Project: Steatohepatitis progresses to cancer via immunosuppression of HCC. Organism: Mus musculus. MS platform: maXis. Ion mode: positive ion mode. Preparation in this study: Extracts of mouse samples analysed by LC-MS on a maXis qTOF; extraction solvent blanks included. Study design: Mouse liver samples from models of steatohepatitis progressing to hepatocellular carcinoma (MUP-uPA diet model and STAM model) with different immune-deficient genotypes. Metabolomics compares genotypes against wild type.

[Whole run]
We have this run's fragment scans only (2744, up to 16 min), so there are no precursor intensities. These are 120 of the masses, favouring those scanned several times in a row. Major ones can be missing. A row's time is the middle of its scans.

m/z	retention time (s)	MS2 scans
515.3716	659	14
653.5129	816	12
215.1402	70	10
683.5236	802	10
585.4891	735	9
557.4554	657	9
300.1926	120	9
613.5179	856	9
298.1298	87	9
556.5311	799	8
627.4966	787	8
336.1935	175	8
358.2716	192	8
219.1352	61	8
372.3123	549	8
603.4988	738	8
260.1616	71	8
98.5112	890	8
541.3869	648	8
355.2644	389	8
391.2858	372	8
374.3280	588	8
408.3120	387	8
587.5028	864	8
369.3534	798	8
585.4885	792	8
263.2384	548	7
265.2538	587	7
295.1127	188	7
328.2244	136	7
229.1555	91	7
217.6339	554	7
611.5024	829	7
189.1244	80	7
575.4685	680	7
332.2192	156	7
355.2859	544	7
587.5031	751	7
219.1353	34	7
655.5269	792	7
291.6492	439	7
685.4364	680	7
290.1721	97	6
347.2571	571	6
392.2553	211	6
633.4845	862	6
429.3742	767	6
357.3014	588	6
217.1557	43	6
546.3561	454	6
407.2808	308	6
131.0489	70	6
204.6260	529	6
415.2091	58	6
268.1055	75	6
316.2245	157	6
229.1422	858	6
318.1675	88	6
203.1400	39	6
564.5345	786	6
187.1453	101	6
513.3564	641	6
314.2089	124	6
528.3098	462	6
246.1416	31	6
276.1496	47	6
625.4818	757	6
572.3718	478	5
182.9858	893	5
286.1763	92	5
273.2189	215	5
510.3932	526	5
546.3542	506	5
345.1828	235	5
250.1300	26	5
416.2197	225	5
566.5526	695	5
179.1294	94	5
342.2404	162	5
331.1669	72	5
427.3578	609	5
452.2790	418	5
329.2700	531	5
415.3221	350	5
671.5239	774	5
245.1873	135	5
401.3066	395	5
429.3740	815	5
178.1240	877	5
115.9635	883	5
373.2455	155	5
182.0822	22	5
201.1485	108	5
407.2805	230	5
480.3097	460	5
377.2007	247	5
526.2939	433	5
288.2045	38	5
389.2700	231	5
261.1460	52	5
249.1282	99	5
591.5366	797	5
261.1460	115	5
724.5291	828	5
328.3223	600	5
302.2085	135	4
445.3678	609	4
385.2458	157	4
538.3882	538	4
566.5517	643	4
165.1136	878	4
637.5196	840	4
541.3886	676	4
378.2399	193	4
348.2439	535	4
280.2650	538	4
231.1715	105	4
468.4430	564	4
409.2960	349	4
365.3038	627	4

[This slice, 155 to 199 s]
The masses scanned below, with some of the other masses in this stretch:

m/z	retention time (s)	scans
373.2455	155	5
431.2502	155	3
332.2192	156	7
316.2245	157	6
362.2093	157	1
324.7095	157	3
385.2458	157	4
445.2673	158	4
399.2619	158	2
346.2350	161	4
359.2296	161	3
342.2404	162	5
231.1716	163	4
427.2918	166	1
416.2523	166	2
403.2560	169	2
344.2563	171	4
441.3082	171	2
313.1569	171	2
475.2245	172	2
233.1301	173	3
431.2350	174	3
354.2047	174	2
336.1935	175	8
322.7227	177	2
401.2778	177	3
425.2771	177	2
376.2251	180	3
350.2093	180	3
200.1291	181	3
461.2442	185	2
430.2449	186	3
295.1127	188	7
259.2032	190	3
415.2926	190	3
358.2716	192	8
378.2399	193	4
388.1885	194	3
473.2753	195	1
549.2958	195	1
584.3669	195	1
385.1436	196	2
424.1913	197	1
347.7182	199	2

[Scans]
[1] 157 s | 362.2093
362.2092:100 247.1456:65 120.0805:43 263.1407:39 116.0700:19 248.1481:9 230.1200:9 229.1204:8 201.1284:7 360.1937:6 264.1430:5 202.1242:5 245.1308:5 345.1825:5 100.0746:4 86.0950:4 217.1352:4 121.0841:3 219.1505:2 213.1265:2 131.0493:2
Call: Likely formula C19H27N3O4 ([M+H]+, ion C19H28N3O4+). Estimated probability 0.98. Class: Carboxylic acids and derivatives.
Assigned peaks: 362.2092 precursor; 345.1825 C19H25N2O4+ (NH3 lost); 263.1407 C14H19N2O3+ (C5H9NO lost); 247.1456 C14H19N2O2+ (C5H9NO2 lost); 229.1204 C13H15N3O+•; 201.1284 C14H17O+ (C5H11N3O3 lost); 120.0805 C8H10N+; 116.0700 C5H10NO2+; 100.0746 C5H10NO+

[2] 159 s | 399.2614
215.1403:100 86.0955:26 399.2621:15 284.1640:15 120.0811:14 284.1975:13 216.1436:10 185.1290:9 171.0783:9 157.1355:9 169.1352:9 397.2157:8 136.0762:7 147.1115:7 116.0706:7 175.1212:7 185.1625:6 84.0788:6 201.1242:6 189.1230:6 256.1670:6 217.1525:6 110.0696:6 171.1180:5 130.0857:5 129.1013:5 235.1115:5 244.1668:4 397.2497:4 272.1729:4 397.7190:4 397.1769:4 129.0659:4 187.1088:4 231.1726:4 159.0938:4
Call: Likely formula C19H34N4O5 ([M+H]+, ion C19H35N4O5+). Estimated probability 0.94. Class: Polypeptides.
Assigned peaks: 399.2621 precursor; 284.1975 C14H26N3O3+ (C5H9NO2 lost); 284.1640 C18H22NO2+; 215.1403 C10H19N2O3+ (C9H16N2O2 lost); 201.1242 C9H17N2O3+ (C10H18N2O2 lost); 189.1230 C8H17N2O3+; 185.1290 C9H17N2O2+; 171.1180 C13H15+; 136.0762 C8H10NO+; 130.0857 C6H12NO2+; 129.1013 C6H13N2O+; 120.0811 C8H10N+; 116.0706 C5H10NO2+; 86.0955 C5H12N+
Ranked candidates for C19H34N4O5 [M+H]+: CCC(C)C(N)C(=O)NC(C)C(=O)NC(C(=O)N1CCCC1C(=O)O)C(C)C 0.09; CCC(C)C(NC(=O)C(C)N)C(=O)N1CCCC1C(=O)NC(C(=O)O)C(C)C (in silico) 0.04; other 0.87

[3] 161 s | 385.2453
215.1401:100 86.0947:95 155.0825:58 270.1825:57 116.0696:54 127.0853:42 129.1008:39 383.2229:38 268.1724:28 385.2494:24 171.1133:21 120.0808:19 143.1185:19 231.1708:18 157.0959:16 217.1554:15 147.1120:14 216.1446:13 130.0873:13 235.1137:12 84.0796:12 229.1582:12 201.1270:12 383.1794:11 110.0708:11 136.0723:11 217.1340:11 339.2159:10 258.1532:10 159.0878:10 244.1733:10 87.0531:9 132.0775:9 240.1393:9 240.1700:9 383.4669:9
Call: Likely formula C18H32N4O5 ([M+H]+, ion C18H33N4O5+). Estimated probability 0.93.
Assigned peaks: 240.1700 C12H22N3O2+ (C6H11NO3 lost); 240.1393 C16H18NO+; 231.1708 C11H23N2O3+ (C7H10N2O2 lost); 229.1582 C16H21O+; 217.1554 C10H21N2O3+ (C8H12N2O2 lost); 215.1401 C10H19N2O3+ (C8H14N2O2 lost); 201.1270 C14H17O+; 171.1133 C8H15N2O2+; 159.0878 C5H11N4O2+; 155.0825 C7H11N2O2+; 147.1120 C6H15N2O2+; 143.1185 C7H15N2O+; 136.0723 C3H10N3O3+; 132.0775 C4H10N3O2+; 130.0873 C6H12NO2+; 120.0808 C8H10N+; 116.0696 C5H10NO2+; 110.0708 C5H8N3+; 84.0796 C5H10N+

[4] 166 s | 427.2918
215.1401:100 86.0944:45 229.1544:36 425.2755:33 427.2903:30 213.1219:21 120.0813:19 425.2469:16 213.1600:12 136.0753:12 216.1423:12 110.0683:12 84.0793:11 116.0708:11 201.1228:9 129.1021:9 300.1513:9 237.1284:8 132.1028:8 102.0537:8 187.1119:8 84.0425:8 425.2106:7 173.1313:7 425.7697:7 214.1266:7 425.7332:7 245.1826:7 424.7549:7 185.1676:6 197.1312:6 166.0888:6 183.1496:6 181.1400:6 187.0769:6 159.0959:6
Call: Likely formula C21H38N4O5 ([M+H]+, ion C21H39N4O5+). Estimated probability 0.95. Class: Polypeptides.
Assigned peaks: 427.2903 precursor; 229.1544 C11H21N2O3+ (C10H18N2O2 lost); 215.1401 C10H19N2O3+; 213.1600 C11H21N2O2+; 213.1219 C10H17N2O3+; 201.1228 C9H17N2O3+; 197.1312 C15H17+; 187.1119 C13H15O+; 183.1496 C10H19N2O+; 173.1313 C13H17+; 136.0753 C8H10NO+; 132.1028 C6H14NO2+; 129.1021 C6H13N2O+; 120.0813 C8H10N+; 116.0708 C5H10NO2+

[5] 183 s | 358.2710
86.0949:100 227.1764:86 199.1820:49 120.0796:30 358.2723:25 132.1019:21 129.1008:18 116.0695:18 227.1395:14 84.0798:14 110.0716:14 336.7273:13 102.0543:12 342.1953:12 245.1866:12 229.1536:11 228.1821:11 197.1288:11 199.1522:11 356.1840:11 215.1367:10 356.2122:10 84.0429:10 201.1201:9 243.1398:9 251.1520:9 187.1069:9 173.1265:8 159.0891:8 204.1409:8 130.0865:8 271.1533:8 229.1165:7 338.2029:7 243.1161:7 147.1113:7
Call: Tentative composition C18H36N3O4+. Estimated probability 0.76.
Assigned peaks: 358.2723 precursor; 245.1866 C12H25N2O3+ (C6H11NO lost); 229.1536 C11H21N2O3+ (C7H15NO lost); 227.1764 C12H23N2O2+ (C6H13NO2 lost); 227.1395 C11H19N2O3+ (C7H17NO lost); 197.1288 C10H17N2O2+ (C8H19NO2 lost); 187.1069 C8H15N2O3+ (C10H21NO lost); 132.1019 C6H14NO2+; 130.0865 C6H12NO2+; 120.0796 C8H10N+; 116.0695 C5H10NO2+; 110.0716 C5H8N3+; 102.0543 C4H8NO2+; 84.0798 C5H10N+
Ranked candidates for C18H35N3O4 [M+H]+: Leu-leu-leu, CC(C)CC(N)C(=O)NC(CC(C)C)C(=O)NC(CC(C)C)C(=O)O 0.14; Ile-Ile-Ile, CCC(C)C(N)C(=O)NC(C(=O)NC(C(=O)O)C(C)CC)C(C)CC 0.13; Ile-Ile-Leu, CCC(C)C(N)C(=O)NC(C(=O)NC(CC(C)C)C(=O)O)C(C)CC 0.10; Leu-Ile-Ile, CCC(C)C(NC(=O)C(NC(=O)C(N)CC(C)C)C(C)CC)C(=O)O 0.08; Leu-Leu-Ile, CCC(C)C(NC(=O)C(CC(C)C)NC(=O)C(N)CC(C)C)C(=O)O 0.06; other 0.49

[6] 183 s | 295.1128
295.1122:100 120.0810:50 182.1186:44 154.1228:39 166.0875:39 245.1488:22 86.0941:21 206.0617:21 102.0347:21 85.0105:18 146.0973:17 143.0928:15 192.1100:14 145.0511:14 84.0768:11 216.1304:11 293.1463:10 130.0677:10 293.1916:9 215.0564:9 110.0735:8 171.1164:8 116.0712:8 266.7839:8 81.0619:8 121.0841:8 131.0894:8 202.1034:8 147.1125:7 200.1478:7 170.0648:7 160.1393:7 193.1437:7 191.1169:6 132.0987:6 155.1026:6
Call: Likely formula C14H18N2O3S ([M+H]+, ion C14H19N2O3S+). Estimated probability 0.87. Class: Carboxylic acids and derivatives. A better scan would help confirm this.
Assigned peaks: 295.1122 precursor; 191.1169 C11H15N2O+ (C3H4O2S lost); 182.1186 C10H16NO2+ (C4H3NOS lost); 171.1164 C13H15+ (CH4N2O3S lost); 154.1228 C9H16NO+ (C5H3NO2S lost); 147.1125 C6H15N2O2+ (C8H4OS lost); 146.0973 C10H12N+ (C4H7NO3S lost); 145.0511 C9H7NO+•; 131.0894 C7H15S+ (C7H4N2O3 lost); 130.0677 C6H12NS+ (C8H7NO3 lost); 120.0810 C8H10N+ (C6H9NO3S lost); 116.0712 C5H10NO2+ (C9H9NOS lost); 102.0347 C7H4N+ (C7H15NO3S lost); 85.0105 C4H5S+

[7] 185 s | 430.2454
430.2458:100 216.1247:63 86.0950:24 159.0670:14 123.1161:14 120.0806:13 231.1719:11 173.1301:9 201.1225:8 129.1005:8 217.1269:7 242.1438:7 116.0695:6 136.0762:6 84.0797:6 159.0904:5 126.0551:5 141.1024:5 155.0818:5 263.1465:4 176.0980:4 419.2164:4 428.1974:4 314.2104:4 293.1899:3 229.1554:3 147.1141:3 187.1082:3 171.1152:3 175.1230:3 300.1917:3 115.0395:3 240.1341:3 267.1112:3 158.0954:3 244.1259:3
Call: Tentative composition C21H36NO8+. A better scan would help confirm this.

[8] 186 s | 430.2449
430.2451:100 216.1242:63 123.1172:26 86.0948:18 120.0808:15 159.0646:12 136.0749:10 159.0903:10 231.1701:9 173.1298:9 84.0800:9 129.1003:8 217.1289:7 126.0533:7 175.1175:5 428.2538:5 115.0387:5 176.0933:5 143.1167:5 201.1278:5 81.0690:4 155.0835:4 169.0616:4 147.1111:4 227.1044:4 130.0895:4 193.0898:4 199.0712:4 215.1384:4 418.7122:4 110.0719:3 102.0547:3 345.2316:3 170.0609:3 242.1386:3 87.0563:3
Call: [M+H]+ of C21H35NO8; best candidate, uncertain: COC(=O)CCC(=O)OCCN1C(C)(C)CC(OC(=O)CCC(=O)OC)CC1(C)C. Estimated probability 0.63. Class: Carboxylic acids and derivatives. A better scan would help confirm this.
Assigned peaks: 430.2451 precursor; 242.1386 C12H20NO4+ (C9H16O4 lost); 216.1242 C10H18NO4+; 201.1278 C14H17O+; 170.0609 C11H8NO+; 159.0646 C7H11O4+; 136.0749 C8H10NO+; 123.1172 C9H15+; 120.0808 C8H10N+; 115.0387 C5H7O3+; 102.0547 C4H8NO2+; 84.0800 C5H10N+; 81.0690 C6H9+
Ranked candidates for C21H35NO8 [M+H]+: COC(=O)CCC(=O)OCCN1C(C)(C)CC(OC(=O)CCC(=O)OC)CC1(C)C 0.63; other 0.37

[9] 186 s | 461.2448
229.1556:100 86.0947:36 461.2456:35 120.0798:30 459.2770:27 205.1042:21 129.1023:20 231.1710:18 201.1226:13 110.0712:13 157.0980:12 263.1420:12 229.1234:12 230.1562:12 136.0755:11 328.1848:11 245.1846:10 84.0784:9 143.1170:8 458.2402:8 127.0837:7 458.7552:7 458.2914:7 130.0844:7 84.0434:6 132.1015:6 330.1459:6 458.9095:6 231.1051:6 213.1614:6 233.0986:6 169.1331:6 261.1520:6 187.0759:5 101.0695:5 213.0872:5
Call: Likely formula C20H36N4O6S ([M+H]+, ion C20H37N4O6S+). Estimated probability 0.91. Class: Carboxylic acids and derivatives. A better scan would help confirm this.
Assigned peaks: 461.2456 precursor; 330.1459 C14H24N3O4S+ (C6H13NO2 lost); 261.1520 C13H25O3S+; 245.1846 C12H25N2O3+; 233.0986 C14H17OS+; 231.1710 C11H23N2O3+; 231.1051 C11H19O3S+; 229.1556 C11H21N2O3+; 229.1234 C15H17O2+; 213.0872 C9H13N2O4+; 205.1042 C13H17S+; 201.1226 C9H17N2O3+; 187.0759 C12H11O2+; 169.1331 C9H17N2O+; 157.0980 C7H13N2O2+; 143.1170 C7H15N2O+; 136.0755 C8H10NO+; 132.1015 C6H14NO2+; 129.1023 C6H13N2O+; 120.0798 C8H10N+; 110.0712 C5H8N3+
Ranked candidates for C20H36N4O6S [M+H]+: CCC(C)C(NC(=O)C1CCCN1C(=O)C(CCSC)NC(=O)C(N)C(C)O)C(=O)O (in silico) 0.11; CSCCC(NC(=O)C(N)C(C)O)C(=O)N1CCCC1C(=O)NC(CC(C)C)C(=O)O (in silico) 0.05; other 0.84

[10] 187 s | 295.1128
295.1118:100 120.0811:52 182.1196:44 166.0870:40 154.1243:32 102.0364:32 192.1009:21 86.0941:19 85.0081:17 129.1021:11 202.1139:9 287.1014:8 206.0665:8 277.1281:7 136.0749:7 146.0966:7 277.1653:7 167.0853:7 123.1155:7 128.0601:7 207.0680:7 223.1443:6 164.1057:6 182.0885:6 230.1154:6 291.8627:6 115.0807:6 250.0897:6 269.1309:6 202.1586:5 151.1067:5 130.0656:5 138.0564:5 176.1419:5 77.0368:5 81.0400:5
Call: Tentative composition C14H19N2O3S+. A better scan would help confirm this.

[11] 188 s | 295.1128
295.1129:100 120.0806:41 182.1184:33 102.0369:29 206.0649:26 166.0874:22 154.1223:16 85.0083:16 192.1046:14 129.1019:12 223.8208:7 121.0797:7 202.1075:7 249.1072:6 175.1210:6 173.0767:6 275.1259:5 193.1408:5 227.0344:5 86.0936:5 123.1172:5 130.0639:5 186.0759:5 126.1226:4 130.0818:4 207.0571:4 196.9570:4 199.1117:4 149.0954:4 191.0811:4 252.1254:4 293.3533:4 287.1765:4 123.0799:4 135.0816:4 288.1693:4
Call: Likely formula C14H18N2O3S ([M+H]+, ion C14H19N2O3S+). Estimated probability 0.83. Class: Carboxylic acids and derivatives.
Assigned peaks: 295.1129 precursor; 249.1072 C13H17N2OS+ (CH2O2 lost); 207.0571 C10H11N2OS+ (C4H8O2 lost); 199.1117 C14H15O+ (H4N2O2S lost); 191.0811 C10H11N2O2+ (C4H8OS lost); 182.1184 C10H16NO2+ (C4H3NOS lost); 154.1223 C9H16NO+ (C5H3NO2S lost); 149.0954 C10H13O+ (C4H6N2O2S lost); 130.0639 C9H8N+ (C5H11NO3S lost); 129.1019 C6H13N2O+ (C8H6O2S lost); 123.1172 C9H15+ (C5H4N2O3S lost); 123.0799 C8H11O+ (C6H8N2O2S lost); 121.0797 C4H13N2S+ (C10H6O3 lost); 120.0806 C8H10N+ (C6H9NO3S lost); 102.0369 C4H8NS+ (C10H11NO3 lost)
Ranked candidates for C14H18N2O3S [M+H]+: CC1NC(C(=O)NC(Cc2ccccc2)C(=O)O)CS1 0.47; other 0.53

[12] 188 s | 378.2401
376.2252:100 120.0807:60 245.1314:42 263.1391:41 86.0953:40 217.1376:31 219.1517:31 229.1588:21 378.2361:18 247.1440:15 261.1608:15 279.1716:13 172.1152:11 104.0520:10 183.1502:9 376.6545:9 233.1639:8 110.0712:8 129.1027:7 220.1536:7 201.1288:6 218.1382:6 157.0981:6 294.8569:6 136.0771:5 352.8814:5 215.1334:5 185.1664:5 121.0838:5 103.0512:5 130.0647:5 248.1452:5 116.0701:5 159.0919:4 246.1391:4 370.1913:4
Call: Likely formula C20H31N3O4 ([M+H]+, ion C20H32N3O4+). A better scan would help confirm this. Estimated probability 0.72.
Assigned peaks: 378.2361 precursor; 279.1716 C15H23N2O3+ (C5H9NO lost); 263.1391 C14H19N2O3+ (C6H13NO lost); 261.1608 C15H21N2O2+ (C5H11NO2 lost); 247.1440 C14H19N2O2+ (C6H13NO2 lost); 245.1314 C19H17+; 233.1639 C14H21N2O+ (C6H11NO3 lost); 229.1588 C16H21O+ (C4H11N3O3 lost); 201.1288 C14H17O+ (C6H15N3O3 lost); 183.1502 C10H19N2O+ (C10H13NO3 lost); 159.0919 C10H11N2+; 157.0981 C7H13N2O2+; 130.0647 C9H8N+; 129.1027 C6H13N2O+; 120.0807 C8H10N+; 116.0701 C5H10NO2+; 110.0712 C5H8N3+; 103.0512 C3H7N2O2+; 86.0953 C5H12N+

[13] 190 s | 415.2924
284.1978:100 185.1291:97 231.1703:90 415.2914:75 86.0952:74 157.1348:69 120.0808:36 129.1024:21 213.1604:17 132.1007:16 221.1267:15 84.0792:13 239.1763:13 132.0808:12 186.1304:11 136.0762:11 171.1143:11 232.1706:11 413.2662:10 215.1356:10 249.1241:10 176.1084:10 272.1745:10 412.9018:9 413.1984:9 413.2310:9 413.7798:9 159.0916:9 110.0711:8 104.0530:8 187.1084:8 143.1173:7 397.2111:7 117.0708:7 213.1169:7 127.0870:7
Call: Likely formula C20H38N4O5 ([M+H]+, ion C20H39N4O5+). Estimated probability 0.96. Class: Polypeptides.
Assigned peaks: 415.2914 precursor; 284.1978 C14H26N3O3+ (C6H13NO2 lost); 239.1763 C13H23N2O2+ (C7H16N2O3 lost); 231.1703 C11H23N2O3+ (C9H16N2O2 lost); 213.1604 C11H21N2O2+; 187.1084 C8H15N2O3+; 185.1291 C9H17N2O2+; 159.0916 C10H11N2+; 143.1173 C7H15N2O+; 136.0762 C8H10NO+; 132.0808 C9H10N+; 129.1024 C6H13N2O+; 127.0870 C6H11N2O+; 120.0808 C8H10N+; 117.0708 C9H9+; 110.0711 C5H8N3+; 86.0952 C5H12N+

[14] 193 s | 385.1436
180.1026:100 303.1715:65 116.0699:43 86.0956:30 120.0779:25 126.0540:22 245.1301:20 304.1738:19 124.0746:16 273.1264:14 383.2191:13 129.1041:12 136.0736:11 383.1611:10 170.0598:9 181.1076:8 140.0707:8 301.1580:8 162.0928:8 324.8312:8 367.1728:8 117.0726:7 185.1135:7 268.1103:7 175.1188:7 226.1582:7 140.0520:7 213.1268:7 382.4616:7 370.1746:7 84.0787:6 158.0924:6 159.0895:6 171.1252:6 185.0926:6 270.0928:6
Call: Tentative composition C17H25N2O6S+. A better scan would help confirm this. Estimated probability 0.68.
Assigned peaks: 303.1715 C17H23N2O3+ (H2O3S lost); 301.1580 C14H25N2O3S+ (C3O3 lost); 273.1264 C12H21N2O3S+ (C5H4O3 lost); 270.0928 C16H16NOS+; 226.1582 C16H20N+ (CH5NO6S lost); 213.1268 C15H17O+ (C2H8N2O5S lost); 185.0926 C8H13N2O3+; 180.1026 C10H14NO2+; 170.0598 C11H8NO+; 140.0707 C7H10NO2+; 140.0520 C7H10NS+; 126.0540 C6H8NO2+; 124.0746 C7H10NO+; 116.0699 C5H10NO2+; 86.0956 C5H12N+

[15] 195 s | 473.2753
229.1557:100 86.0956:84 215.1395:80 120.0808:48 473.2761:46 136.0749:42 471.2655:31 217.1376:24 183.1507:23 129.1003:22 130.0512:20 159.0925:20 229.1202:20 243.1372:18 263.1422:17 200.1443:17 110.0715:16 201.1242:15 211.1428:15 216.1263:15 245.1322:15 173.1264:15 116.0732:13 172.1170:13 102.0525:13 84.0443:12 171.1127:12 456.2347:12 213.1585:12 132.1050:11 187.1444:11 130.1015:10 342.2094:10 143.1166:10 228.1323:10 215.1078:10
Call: Tentative composition C25H37N4O5+. A better scan would help confirm this. Estimated probability 0.73.
Assigned peaks: 473.2761 precursor; 342.2094 C24H26N2+•; 263.1422 C19H19O+; 245.1322 C19H17+; 243.1372 C16H19O2+; 229.1557 C11H21N2O3+; 229.1202 C13H15N3O+•; 216.1263 C13H16N2O+•; 215.1395 C10H19N2O3+; 215.1078 C14H15O2+; 213.1585 C11H21N2O2+; 211.1428 C11H19N2O2+; 201.1242 C9H17N2O3+; 200.1443 C14H18N+; 187.1444 C9H19N2O2+; 171.1127 C8H15N2O2+; 159.0925 C10H11N2+; 136.0749 C8H10NO+; 120.0808 C8H10N+; 110.0715 C5H8N3+; 86.0956 C5H12N+; 84.0443 C4H6NO+
Ranked candidates for C25H36N4O5 [M+H]+: CCC(C)C(NC(=O)C1CCCN1C(=O)C(Cc1ccccc1)NC(=O)C1CCCN1)C(=O)O (in silico) 0.12; other 0.88

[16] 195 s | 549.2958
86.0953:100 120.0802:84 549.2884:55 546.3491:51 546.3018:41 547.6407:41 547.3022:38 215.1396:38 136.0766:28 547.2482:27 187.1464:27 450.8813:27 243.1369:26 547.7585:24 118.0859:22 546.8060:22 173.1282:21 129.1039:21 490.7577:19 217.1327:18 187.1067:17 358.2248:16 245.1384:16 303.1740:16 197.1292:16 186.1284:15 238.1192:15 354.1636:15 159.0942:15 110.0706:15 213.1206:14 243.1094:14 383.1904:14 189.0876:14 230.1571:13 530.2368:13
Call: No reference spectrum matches. Formula: undetermined. Fragments with one fitting formula: 136.0766 C8H10NO+, 120.0802 C8H10N+, 118.0859 C5H12NO2+, 86.0953 C5H12N+.

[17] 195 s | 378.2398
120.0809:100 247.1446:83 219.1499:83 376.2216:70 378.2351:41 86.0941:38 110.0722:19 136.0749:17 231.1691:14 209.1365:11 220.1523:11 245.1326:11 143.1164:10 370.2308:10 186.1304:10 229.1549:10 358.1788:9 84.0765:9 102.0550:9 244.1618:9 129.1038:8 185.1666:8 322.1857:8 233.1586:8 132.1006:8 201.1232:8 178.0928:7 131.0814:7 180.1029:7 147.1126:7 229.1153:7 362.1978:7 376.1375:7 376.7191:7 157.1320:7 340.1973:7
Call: Likely formula C20H31N3O4 ([M+H]+, ion C20H32N3O4+). Estimated probability 0.99.
Assigned peaks: 378.2351 precursor; 247.1446 C14H19N2O2+ (C6H13NO2 lost); 245.1326 C19H17+; 231.1691 C11H23N2O3+ (C9H9NO lost); 229.1549 C11H21N2O3+ (C9H11NO lost); 219.1499 C13H19N2O+ (C7H13NO3 lost); 201.1232 C9H17N2O3+ (C11H15NO lost); 180.1029 C10H14NO2+ (C10H18N2O2 lost); 147.1126 C6H15N2O2+; 136.0749 C8H10NO+; 131.0814 C5H11N2O2+; 120.0809 C8H10N+; 102.0550 C4H8NO2+
Ranked candidates for C20H31N3O4 [M+H]+: Phe-Val-Leu, CC(C)CC(NC(=O)C(NC(=O)C(N)Cc1ccccc1)C(C)C)C(=O)O 0.09; Phe-Val-Ile, CCC(C)C(NC(=O)C(NC(=O)C(N)Cc1ccccc1)C(C)C)C(=O)O 0.05; other 0.86

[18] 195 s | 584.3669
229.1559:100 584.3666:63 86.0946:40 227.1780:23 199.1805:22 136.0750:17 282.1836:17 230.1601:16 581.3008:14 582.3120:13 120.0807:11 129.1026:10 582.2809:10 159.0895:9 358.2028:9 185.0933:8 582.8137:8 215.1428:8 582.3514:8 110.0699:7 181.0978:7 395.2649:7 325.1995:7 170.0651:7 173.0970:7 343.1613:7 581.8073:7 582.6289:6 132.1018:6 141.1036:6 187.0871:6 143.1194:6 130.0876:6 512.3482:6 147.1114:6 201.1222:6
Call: Tentative composition C28H50N5O8+. Estimated probability 0.53.
Assigned peaks: 584.3666 precursor; 343.1613 C14H23N4O6+; 229.1559 C11H21N2O3+; 227.1780 C17H23+; 215.1428 C15H19O+; 199.1805 C11H23N2O+; 187.0871 C11H11N2O+; 185.0933 C8H13N2O3+; 181.0978 C9H13N2O2+; 173.0970 C12H13O+; 170.0651 C4H12NO6+; 136.0750 C8H10NO+; 132.1018 C6H14NO2+; 129.1026 C6H13N2O+; 120.0807 C8H10N+
Ranked candidates for C28H49N5O8 [M+H]+: CCC(C)C(NC(=O)C(CCC(=O)O)NC(=O)C(CC(C)C)NC(=O)C(N)CC(C)C)C(=O)N1CCCC1C(=O)O (in silico) 0.09; CCC(CC)NC(=O)NC(C(=O)N1CCCCC1C(=O)NC(CC(=O)O)C(=O)NC(CC(C)C)C(=O)O)C(C)(C)C 0.04; other 0.87

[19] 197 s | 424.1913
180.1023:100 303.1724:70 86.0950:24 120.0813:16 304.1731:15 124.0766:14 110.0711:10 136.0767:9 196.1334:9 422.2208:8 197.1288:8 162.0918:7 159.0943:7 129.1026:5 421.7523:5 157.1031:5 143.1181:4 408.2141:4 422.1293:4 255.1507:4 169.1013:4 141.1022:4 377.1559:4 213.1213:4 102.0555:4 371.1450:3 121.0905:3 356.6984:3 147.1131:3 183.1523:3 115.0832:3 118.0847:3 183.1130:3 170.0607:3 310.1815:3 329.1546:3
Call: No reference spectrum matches. Tentative formulas, best first: C20H30N3O5S+ 0.09. Fragments with one fitting formula: 136.0767 C8H10NO+, 124.0766 C7H10NO+, 120.0813 C8H10N+.

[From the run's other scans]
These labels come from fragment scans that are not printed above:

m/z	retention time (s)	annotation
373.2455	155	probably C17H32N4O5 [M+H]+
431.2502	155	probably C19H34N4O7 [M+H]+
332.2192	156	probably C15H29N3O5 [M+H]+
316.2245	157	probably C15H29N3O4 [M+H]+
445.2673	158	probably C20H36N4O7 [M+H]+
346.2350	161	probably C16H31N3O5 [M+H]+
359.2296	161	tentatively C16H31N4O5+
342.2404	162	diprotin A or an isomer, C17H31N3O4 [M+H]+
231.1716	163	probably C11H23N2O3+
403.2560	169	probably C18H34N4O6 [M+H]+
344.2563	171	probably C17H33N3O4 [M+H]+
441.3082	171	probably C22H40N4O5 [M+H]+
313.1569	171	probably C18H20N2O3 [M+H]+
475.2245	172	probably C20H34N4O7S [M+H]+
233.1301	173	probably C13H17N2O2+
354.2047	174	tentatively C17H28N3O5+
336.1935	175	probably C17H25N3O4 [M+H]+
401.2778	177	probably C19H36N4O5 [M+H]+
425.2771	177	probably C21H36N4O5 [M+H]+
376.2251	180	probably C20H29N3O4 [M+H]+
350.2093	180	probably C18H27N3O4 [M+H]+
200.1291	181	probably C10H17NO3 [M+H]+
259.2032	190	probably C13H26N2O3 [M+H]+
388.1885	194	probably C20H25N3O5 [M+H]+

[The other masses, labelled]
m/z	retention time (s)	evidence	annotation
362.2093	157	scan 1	probably C19H27N3O4 [M+H]+
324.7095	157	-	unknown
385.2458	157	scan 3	probably C18H32N4O5 [M+H]+
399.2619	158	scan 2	probably C19H34N4O5 [M+H]+
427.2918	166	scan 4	probably C21H38N4O5 [M+H]+
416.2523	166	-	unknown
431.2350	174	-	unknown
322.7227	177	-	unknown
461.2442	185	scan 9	probably C20H36N4O6S [M+H]+
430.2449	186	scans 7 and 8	tentatively COC(=O)CCC(=O)OCCN1C(C)(C)CC(OC(=O)CCC(=O)OC)CC1(C)C, C21H35NO8 [M+H]+, usually a lab contaminant
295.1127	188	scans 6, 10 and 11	probably C14H18N2O3S [M+H]+
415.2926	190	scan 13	probably C20H38N4O5 [M+H]+
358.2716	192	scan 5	tentatively C18H36N3O4+
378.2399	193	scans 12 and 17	probably C20H31N3O4 [M+H]+
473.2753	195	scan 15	tentatively C25H37N4O5+
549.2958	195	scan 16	unknown
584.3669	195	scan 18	tentatively C28H50N5O8+
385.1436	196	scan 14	tentatively C17H25N2O6S+
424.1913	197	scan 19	unknown
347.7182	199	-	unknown